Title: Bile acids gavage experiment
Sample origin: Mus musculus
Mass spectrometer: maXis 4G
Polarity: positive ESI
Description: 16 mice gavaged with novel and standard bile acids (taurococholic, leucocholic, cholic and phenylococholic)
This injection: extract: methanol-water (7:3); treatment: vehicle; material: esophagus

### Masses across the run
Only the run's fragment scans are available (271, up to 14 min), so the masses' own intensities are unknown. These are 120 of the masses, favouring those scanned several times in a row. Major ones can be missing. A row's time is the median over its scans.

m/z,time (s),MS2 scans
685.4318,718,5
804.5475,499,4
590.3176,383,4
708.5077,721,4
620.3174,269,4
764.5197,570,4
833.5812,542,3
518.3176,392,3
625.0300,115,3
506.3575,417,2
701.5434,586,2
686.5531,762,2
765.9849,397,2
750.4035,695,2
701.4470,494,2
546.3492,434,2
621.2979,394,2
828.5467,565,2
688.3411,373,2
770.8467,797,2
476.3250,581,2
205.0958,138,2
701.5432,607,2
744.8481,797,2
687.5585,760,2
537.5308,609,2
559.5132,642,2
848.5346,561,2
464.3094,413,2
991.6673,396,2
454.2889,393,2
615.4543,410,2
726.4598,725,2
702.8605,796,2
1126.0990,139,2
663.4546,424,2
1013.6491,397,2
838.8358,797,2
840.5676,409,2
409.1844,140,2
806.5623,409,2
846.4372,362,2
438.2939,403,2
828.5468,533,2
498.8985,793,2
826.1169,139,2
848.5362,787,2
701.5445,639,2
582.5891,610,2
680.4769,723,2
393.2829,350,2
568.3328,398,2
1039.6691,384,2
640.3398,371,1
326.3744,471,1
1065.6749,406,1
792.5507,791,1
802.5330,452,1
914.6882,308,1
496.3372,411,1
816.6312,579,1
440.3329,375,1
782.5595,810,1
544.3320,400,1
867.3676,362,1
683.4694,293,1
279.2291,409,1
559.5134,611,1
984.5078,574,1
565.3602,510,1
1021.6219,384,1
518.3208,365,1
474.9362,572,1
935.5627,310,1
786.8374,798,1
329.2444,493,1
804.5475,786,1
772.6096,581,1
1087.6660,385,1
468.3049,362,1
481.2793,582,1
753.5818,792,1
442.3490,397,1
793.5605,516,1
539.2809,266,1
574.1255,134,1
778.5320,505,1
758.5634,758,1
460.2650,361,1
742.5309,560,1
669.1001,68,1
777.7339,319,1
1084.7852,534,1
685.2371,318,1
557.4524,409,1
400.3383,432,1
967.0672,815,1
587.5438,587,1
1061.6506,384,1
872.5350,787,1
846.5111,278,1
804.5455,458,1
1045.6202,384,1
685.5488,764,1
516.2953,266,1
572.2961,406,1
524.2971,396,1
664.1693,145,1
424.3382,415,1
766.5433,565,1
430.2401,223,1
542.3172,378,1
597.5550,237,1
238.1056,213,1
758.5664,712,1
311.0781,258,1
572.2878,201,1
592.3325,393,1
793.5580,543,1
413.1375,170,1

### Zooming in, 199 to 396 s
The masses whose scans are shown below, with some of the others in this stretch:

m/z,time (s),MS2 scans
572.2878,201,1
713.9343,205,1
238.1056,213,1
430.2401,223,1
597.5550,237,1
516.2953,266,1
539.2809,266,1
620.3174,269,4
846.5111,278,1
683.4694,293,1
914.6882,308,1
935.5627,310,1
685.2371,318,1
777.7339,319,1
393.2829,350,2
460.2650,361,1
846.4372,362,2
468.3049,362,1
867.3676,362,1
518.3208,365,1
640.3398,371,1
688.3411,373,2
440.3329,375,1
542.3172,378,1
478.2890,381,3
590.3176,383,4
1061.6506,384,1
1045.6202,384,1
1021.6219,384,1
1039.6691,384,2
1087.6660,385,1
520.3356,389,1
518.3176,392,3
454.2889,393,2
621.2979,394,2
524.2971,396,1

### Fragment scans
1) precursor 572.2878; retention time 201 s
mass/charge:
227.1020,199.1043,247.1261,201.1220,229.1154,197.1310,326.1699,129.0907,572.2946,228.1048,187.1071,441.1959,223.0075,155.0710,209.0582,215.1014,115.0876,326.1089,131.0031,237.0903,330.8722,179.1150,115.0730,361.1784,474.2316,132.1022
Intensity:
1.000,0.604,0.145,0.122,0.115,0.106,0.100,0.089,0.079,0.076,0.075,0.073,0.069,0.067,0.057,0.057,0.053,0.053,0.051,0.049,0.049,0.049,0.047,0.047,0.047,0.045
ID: Ion C25H42N5O10+, likely [M+H]+ of C25H41N5O10; structure open. Confidence 0.85.
Fragment ions: 572.2946 = C25H42N5O10+ (precursor); 441.1959 = C19H29N4O8+; 326.1699 = C15H24N3O5+; 237.0903 = C16H13O2+; 229.1154 = C5H17N4O6+; 227.1020 = C10H15N2O4+; 223.0075 = C6H7O9+; 199.1043 = C4H15N4O5+; 197.1310 = C15H17+; 187.1071 = C8H15N2O3+; 155.0710 = C8H11O3+; 132.1022 = C6H14NO2+; 129.0907 = C7H13O2+; 115.0876 = C5H11N2O+

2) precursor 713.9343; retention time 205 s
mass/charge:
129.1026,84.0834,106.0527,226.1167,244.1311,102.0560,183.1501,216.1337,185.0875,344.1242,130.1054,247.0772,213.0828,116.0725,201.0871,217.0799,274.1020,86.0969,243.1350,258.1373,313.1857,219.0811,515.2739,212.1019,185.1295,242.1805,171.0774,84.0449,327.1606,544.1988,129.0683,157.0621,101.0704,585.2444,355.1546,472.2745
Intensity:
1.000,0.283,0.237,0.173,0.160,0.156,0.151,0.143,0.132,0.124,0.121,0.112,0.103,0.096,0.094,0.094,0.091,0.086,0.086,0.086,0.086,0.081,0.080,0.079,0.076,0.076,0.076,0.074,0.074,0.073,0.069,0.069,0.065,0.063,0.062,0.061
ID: Fragments with one fitting formula: 102.0560 C4H8NO2+, 101.0704 C4H9N2O+, 86.0969 C5H12N+, 84.0449 C4H6NO+. No formula scored well. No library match.

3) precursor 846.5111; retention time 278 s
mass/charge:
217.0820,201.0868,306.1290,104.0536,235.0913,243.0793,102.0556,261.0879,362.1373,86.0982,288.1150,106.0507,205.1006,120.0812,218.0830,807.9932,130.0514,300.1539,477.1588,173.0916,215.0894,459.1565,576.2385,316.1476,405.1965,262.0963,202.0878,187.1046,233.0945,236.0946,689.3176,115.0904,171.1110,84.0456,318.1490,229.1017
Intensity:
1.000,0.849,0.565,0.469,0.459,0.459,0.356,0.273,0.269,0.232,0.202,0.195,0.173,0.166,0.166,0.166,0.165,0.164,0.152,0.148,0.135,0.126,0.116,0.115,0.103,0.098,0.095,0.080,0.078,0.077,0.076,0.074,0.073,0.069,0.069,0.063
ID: Fragments with one fitting formula: 120.0812 C8H10N+, 102.0556 C4H8NO2+, 84.0456 C4H6NO+. No formula scored well. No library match.

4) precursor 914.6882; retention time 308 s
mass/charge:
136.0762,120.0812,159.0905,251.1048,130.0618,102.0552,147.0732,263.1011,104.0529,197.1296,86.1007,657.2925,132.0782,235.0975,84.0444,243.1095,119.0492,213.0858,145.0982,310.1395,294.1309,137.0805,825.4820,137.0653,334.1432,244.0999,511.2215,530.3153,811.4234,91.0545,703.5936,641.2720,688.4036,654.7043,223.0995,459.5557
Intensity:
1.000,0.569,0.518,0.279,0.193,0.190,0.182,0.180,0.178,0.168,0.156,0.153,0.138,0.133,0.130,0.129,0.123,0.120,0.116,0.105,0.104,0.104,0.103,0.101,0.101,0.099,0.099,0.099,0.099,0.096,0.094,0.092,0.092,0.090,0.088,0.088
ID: Fragments with one fitting formula: 120.0812 C8H10N+, 102.0552 C4H8NO2+, 91.0545 C7H7+, 84.0444 C4H6NO+. No formula scored well. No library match.

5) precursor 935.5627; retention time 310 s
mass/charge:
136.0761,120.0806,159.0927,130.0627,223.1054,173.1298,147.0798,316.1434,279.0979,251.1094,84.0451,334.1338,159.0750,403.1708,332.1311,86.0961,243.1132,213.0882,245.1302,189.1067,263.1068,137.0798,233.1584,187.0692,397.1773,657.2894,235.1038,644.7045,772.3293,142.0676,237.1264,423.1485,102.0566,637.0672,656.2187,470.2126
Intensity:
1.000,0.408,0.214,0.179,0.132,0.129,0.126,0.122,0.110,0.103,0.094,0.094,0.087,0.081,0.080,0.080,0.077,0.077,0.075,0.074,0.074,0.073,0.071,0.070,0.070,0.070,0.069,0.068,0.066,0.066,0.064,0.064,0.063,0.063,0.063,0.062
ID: Fragments with one fitting formula: 120.0806 C8H10N+, 86.0961 C5H12N+, 84.0451 C4H6NO+. No formula scored well. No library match.

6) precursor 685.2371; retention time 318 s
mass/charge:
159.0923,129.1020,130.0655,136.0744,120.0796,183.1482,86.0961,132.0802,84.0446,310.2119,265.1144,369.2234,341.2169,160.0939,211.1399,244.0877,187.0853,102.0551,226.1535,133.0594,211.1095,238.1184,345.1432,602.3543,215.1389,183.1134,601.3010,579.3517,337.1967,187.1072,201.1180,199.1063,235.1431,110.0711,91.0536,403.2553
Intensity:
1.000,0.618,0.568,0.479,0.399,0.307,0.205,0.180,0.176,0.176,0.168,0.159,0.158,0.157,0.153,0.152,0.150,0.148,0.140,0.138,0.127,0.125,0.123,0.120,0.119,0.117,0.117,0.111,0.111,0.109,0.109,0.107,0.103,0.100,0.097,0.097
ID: Fragments with one fitting formula: 130.0655 C9H8N+, 102.0551 C4H8NO2+, 86.0961 C5H12N+, 84.0446 C4H6NO+. Ranked ion formulas (unconfirmed): C25H41N4O18+, score 0.32. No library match.

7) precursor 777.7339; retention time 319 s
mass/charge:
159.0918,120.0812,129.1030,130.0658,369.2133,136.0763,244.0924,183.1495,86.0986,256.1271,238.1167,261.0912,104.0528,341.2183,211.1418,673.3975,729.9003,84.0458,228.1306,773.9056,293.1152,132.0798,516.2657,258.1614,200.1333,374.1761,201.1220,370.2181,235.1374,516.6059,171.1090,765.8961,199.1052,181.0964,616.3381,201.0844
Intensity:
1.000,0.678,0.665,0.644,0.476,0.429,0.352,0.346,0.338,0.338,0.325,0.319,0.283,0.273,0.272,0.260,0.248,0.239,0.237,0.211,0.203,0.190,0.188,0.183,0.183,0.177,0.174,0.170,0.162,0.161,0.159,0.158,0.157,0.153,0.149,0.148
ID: Fragments with one fitting formula: 136.0763 C8H10NO+, 130.0658 C9H8N+, 129.1030 C6H13N2O+, 120.0812 C8H10N+. No formula scored well. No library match.

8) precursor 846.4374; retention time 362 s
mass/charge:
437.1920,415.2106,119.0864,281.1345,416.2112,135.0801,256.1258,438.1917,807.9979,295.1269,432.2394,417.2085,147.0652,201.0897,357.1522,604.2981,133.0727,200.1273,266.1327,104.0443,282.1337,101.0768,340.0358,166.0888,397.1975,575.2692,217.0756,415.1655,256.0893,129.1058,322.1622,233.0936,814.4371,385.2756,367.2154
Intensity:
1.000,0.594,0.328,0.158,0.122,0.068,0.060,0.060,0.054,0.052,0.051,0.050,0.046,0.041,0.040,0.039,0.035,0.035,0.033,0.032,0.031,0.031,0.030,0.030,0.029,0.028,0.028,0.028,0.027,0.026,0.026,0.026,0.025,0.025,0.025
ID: Tentative composition C48H64NO12+. This ion alone may not settle the call. Confidence 0.71.
Fragment ions: 438.1917 = C25H28NO6+; 437.1920 = C33H25O+; 432.2394 = C24H34NO6+; 415.2106 = C24H31O6+; 281.1345 = C22H17+; 201.0897 = C13H13O2+; 147.0652 = C6H11O4+; 135.0801 = C9H11O+; 119.0864 = C9H11+

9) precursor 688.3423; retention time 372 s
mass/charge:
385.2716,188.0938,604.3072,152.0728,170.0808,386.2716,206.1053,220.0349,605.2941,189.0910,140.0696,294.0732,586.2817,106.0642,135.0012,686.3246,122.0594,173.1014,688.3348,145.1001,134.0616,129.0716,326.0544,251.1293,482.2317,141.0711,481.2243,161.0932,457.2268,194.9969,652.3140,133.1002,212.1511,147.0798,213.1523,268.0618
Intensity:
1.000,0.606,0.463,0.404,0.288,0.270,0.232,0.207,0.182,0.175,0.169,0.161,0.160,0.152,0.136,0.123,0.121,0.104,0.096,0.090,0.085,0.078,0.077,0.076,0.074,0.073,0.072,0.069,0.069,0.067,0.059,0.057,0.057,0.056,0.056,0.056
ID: Tentatively CCC=CCC=CCC=CCC=CCC=CCC=CCCC(=O)OC(CO)COP(=O)(O)OCCNCC1(O)OCC(O)C(O)C1O or a related isomer (C33H54NO12P, [M+H]+). Confidence 0.50.
Candidates for C33H54NO12P [M+H]+, with the chance of each: 0.37 CCC=CCC=CCC=CCC=CCC=CCC=CCCC(=O)OC(CO)COP(=O)(O)OCCNCC1(O)OCC(O)C(O)C1O; 0.33 CCC=CCC=CCC=CCC=CCC=CCC=CCCC(=O)OCC(O)COP(=O)(O)OCCNCC1(O)OCC(O)C(O)C1O; 0.30 other
Fragment ions: 482.2317 = C24H37NO7P+; 386.2716 = C24H36NO3+; 294.0732 = C10H17NO7P+; 268.0618 = C15H10NO4+; 251.1293 = C14H19O4+; 189.0910 = C12H13O2+; 170.0808 = C8H12NO3+; 147.0798 = C10H11O+; 145.1001 = C11H13+; 140.0696 = C7H10NO2+; 133.1002 = C10H13+; 122.0594 = C7H8NO+; 106.0642 = C7H8N+

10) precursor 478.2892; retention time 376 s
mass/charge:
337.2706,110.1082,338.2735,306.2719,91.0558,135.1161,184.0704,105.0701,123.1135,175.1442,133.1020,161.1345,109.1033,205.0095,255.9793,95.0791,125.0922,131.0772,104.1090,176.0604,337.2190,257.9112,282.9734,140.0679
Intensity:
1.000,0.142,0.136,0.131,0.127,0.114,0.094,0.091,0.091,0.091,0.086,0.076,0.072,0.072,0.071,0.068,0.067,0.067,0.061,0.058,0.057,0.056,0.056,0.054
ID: The ion is C23H45NO7P+. A better scan would help confirm this.

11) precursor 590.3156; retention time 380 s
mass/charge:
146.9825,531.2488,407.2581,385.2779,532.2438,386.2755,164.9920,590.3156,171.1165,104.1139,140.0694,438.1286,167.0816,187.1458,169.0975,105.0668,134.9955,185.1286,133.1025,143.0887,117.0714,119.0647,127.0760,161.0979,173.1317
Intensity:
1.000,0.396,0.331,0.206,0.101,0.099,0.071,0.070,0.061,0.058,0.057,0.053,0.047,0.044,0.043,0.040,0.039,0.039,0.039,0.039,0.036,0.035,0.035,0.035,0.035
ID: Tentatively the lipid LPC 22:6 (C30H50NO7P, [M+Na]+). Confidence 0.64.
Fragment ions: 590.3156 = C30H50NNaO7P+ (precursor); 532.2438 = C26H40NNaO7P+ (loss of C4H10); 531.2488 = C27H41NaO7P+ (loss of C3H9N); 171.1165 = C13H15+; 164.9920 = C2H7NaO5P+; 146.9825 = C2H5NaO4P+

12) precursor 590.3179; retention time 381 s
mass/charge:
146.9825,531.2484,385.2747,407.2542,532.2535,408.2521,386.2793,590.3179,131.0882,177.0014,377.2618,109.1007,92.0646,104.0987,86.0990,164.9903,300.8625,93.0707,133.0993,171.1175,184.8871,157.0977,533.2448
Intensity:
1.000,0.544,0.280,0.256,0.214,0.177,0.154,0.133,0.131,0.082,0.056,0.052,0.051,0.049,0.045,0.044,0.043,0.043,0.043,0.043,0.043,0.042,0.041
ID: Tentatively the lipid LPC 22:6 (C30H50NO7P, [M+Na]+). Confidence 0.65.
Fragment ions: 590.3179 = C30H50NNaO7P+ (precursor); 531.2484 = C27H41NaO7P+ (loss of C3H9N); 385.2747 = C25H37O3+; 171.1175 = C13H15+; 146.9825 = C2H5NaO4P+; 109.1007 = C8H13+; 93.0707 = C7H9+

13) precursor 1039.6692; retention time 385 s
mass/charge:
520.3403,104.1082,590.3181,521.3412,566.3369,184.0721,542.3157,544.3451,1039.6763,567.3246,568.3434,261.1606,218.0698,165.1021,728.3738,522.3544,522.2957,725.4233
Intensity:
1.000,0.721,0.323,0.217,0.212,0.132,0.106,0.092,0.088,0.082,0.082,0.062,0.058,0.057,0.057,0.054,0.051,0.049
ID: Tentative composition C52H101N2O14P2+. Some main peaks are unassigned, so the spectrum may be mixed.

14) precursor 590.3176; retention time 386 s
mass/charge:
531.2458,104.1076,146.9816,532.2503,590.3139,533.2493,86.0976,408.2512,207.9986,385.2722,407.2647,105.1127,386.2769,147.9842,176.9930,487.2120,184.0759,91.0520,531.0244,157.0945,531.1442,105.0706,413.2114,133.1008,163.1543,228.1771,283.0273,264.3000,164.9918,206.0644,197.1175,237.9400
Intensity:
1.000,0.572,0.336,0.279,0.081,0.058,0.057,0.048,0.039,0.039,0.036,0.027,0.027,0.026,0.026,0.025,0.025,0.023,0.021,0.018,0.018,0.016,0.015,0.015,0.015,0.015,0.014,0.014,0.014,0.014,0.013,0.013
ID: Tentatively the lipid LPC 22:6 (C30H50NO7P, [M+Na]+). Confidence 0.62.
Fragment ions: 531.2458 = C27H41NaO7P+ (loss of C3H9N); 146.9816 = C2H5NaO4P+; 104.1076 = C5H14NO+; 86.0976 = C5H12N+

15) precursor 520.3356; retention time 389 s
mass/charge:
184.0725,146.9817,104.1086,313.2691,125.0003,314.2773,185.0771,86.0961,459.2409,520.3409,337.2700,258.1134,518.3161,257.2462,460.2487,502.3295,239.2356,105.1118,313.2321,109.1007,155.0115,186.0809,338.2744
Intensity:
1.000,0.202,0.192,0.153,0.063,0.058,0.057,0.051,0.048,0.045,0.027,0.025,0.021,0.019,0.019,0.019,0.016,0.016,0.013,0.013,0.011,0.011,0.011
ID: Tentatively the lipid LPC 18:2 (C26H50NO7P, [M+H]+). Confidence 0.54.
Fragment ions: 520.3409 = C26H51NO7P+ (precursor); 125.0003 = C2H6O4P+; 86.0961 = C5H12N+

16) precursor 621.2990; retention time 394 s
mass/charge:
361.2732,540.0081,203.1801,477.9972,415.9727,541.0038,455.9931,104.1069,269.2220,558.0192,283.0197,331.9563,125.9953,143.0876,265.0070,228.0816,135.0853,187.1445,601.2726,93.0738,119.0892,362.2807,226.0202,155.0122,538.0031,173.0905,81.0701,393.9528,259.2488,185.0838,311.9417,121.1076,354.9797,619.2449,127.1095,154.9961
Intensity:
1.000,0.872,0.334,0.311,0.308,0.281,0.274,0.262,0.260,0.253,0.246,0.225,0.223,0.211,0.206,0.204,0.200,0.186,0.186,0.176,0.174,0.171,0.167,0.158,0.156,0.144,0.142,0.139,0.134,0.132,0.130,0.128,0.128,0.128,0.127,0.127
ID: Tentatively the lipid LPI 20:4 (C29H49O12P, [M+H]+). Some main peaks are unassigned, so the spectrum may be mixed.

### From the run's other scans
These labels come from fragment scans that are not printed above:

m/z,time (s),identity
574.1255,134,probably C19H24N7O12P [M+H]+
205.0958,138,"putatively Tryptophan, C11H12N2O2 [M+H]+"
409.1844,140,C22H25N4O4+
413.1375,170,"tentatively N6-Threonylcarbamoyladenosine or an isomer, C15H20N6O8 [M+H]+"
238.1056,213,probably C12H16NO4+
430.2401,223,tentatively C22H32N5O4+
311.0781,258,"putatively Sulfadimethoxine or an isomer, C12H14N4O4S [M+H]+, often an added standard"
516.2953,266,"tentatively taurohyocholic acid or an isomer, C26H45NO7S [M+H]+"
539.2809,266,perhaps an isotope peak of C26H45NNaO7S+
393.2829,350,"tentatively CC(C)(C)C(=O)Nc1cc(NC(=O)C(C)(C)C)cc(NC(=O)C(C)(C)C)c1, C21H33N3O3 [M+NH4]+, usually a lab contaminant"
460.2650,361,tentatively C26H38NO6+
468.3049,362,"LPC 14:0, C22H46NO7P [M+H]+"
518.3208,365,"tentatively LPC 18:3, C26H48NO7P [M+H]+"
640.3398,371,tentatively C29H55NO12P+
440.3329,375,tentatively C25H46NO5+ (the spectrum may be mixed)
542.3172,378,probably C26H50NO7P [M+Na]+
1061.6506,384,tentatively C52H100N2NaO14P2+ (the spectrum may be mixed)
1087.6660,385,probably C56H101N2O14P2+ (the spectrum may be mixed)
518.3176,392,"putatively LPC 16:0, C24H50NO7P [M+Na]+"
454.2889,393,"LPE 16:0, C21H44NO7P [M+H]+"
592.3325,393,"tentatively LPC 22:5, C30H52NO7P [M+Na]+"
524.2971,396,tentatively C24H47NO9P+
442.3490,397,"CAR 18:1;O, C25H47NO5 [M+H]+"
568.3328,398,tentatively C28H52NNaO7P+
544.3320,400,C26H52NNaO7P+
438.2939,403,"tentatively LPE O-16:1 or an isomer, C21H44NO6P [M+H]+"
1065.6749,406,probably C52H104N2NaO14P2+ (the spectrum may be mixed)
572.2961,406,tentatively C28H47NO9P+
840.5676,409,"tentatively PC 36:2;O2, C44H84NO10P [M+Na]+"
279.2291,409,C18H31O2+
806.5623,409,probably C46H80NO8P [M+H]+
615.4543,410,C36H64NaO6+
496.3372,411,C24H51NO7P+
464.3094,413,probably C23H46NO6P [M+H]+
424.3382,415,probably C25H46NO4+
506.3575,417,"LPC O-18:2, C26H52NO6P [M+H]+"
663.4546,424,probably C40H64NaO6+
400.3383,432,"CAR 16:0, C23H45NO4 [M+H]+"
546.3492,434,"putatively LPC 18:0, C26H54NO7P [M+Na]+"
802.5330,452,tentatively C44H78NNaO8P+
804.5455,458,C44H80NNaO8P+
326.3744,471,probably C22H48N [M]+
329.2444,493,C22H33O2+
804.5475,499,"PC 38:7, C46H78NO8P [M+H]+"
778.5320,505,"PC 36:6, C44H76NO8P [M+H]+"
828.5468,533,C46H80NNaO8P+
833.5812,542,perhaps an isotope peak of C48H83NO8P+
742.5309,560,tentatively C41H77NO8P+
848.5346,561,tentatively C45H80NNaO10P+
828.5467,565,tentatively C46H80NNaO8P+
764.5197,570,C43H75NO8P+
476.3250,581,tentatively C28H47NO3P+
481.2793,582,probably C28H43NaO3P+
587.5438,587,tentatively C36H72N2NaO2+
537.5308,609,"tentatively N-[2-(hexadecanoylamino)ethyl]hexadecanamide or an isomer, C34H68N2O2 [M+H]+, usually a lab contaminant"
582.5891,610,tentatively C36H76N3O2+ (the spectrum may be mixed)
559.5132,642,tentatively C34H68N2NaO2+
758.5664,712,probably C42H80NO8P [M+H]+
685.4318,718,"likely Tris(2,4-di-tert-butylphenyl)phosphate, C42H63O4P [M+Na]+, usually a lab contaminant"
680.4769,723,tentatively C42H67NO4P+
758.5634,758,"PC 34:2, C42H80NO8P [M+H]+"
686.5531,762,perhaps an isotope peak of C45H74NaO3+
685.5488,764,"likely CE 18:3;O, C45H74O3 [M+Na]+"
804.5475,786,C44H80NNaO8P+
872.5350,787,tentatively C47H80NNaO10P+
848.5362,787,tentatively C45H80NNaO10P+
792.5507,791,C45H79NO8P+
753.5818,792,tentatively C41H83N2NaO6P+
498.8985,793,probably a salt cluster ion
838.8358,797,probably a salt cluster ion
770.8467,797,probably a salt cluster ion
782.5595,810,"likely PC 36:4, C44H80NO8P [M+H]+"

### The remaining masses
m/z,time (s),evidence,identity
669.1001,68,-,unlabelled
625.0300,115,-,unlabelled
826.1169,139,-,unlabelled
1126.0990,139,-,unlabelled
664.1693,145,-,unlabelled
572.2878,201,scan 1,probably C25H41N5O10 [M+H]+
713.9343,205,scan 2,unlabelled
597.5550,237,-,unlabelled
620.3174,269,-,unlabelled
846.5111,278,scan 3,unlabelled
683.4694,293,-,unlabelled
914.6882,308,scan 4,unlabelled
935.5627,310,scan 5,unlabelled
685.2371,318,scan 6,unlabelled
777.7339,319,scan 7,unlabelled
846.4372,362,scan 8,tentatively C48H64NO12+
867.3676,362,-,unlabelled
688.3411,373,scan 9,"tentatively CCC=CCC=CCC=CCC=CCC=CCC=CCCC(=O)OC(CO)COP(=O)(O)OCCNCC1(O)OCC(O)C(O)C1O or an isomer, C33H54NO12P [M+H]+"
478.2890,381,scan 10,probably C23H45NO7P+
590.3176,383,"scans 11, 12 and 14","tentatively LPC 22:6, C30H50NO7P [M+Na]+"
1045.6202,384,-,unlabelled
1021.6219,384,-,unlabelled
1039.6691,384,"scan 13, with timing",probably [2M+H]+ of the molecule that gives 520.3356 (tentatively LPC 18:2)
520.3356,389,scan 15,"tentatively LPC 18:2, C26H50NO7P [M+H]+"
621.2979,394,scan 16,"tentatively LPI 20:4, C29H49O12P [M+H]+ (the spectrum may be mixed)"
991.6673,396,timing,probably [2M+H]+ of the molecule that gives 518.3176 (putatively LPC 16:0)
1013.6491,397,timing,probably [2M+Na]+ of the molecule that gives 518.3176 (putatively LPC 16:0)
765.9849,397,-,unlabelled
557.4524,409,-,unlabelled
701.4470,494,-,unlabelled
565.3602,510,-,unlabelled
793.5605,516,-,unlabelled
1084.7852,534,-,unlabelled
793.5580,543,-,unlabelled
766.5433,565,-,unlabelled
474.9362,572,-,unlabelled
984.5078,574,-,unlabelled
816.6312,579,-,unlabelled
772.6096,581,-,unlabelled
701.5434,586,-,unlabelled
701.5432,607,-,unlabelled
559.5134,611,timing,"probably [M+Na]+ of the molecule that gives 537.5308 (tentatively N-[2-(hexadecanoylamino)ethyl]hexadecanamide or an isomer), usually a lab contaminant"
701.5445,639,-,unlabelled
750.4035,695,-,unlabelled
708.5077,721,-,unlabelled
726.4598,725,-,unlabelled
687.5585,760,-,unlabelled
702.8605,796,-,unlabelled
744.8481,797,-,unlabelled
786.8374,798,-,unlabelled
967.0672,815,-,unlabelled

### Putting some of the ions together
- At 389 s, 2 masses probably come from one molecule, tentatively LPC 18:2 (C26H50NO7P): 520.3356 [M+H]+ and 1039.6691 [2M+H]+.
- At 392 s, 3 masses probably come from one molecule, putatively LPC 16:0 (C24H50NO7P): 518.3176 [M+Na]+, 991.6673 [2M+H]+ and 1013.6491 [2M+Na]+.
- At 609 s, 2 masses probably come from one molecule, tentatively N-[2-(hexadecanoylamino)ethyl]hexadecanamide or an isomer (C34H68N2O2), usually a lab contaminant: 537.5308 [M+H]+ and 559.5134 [M+Na]+.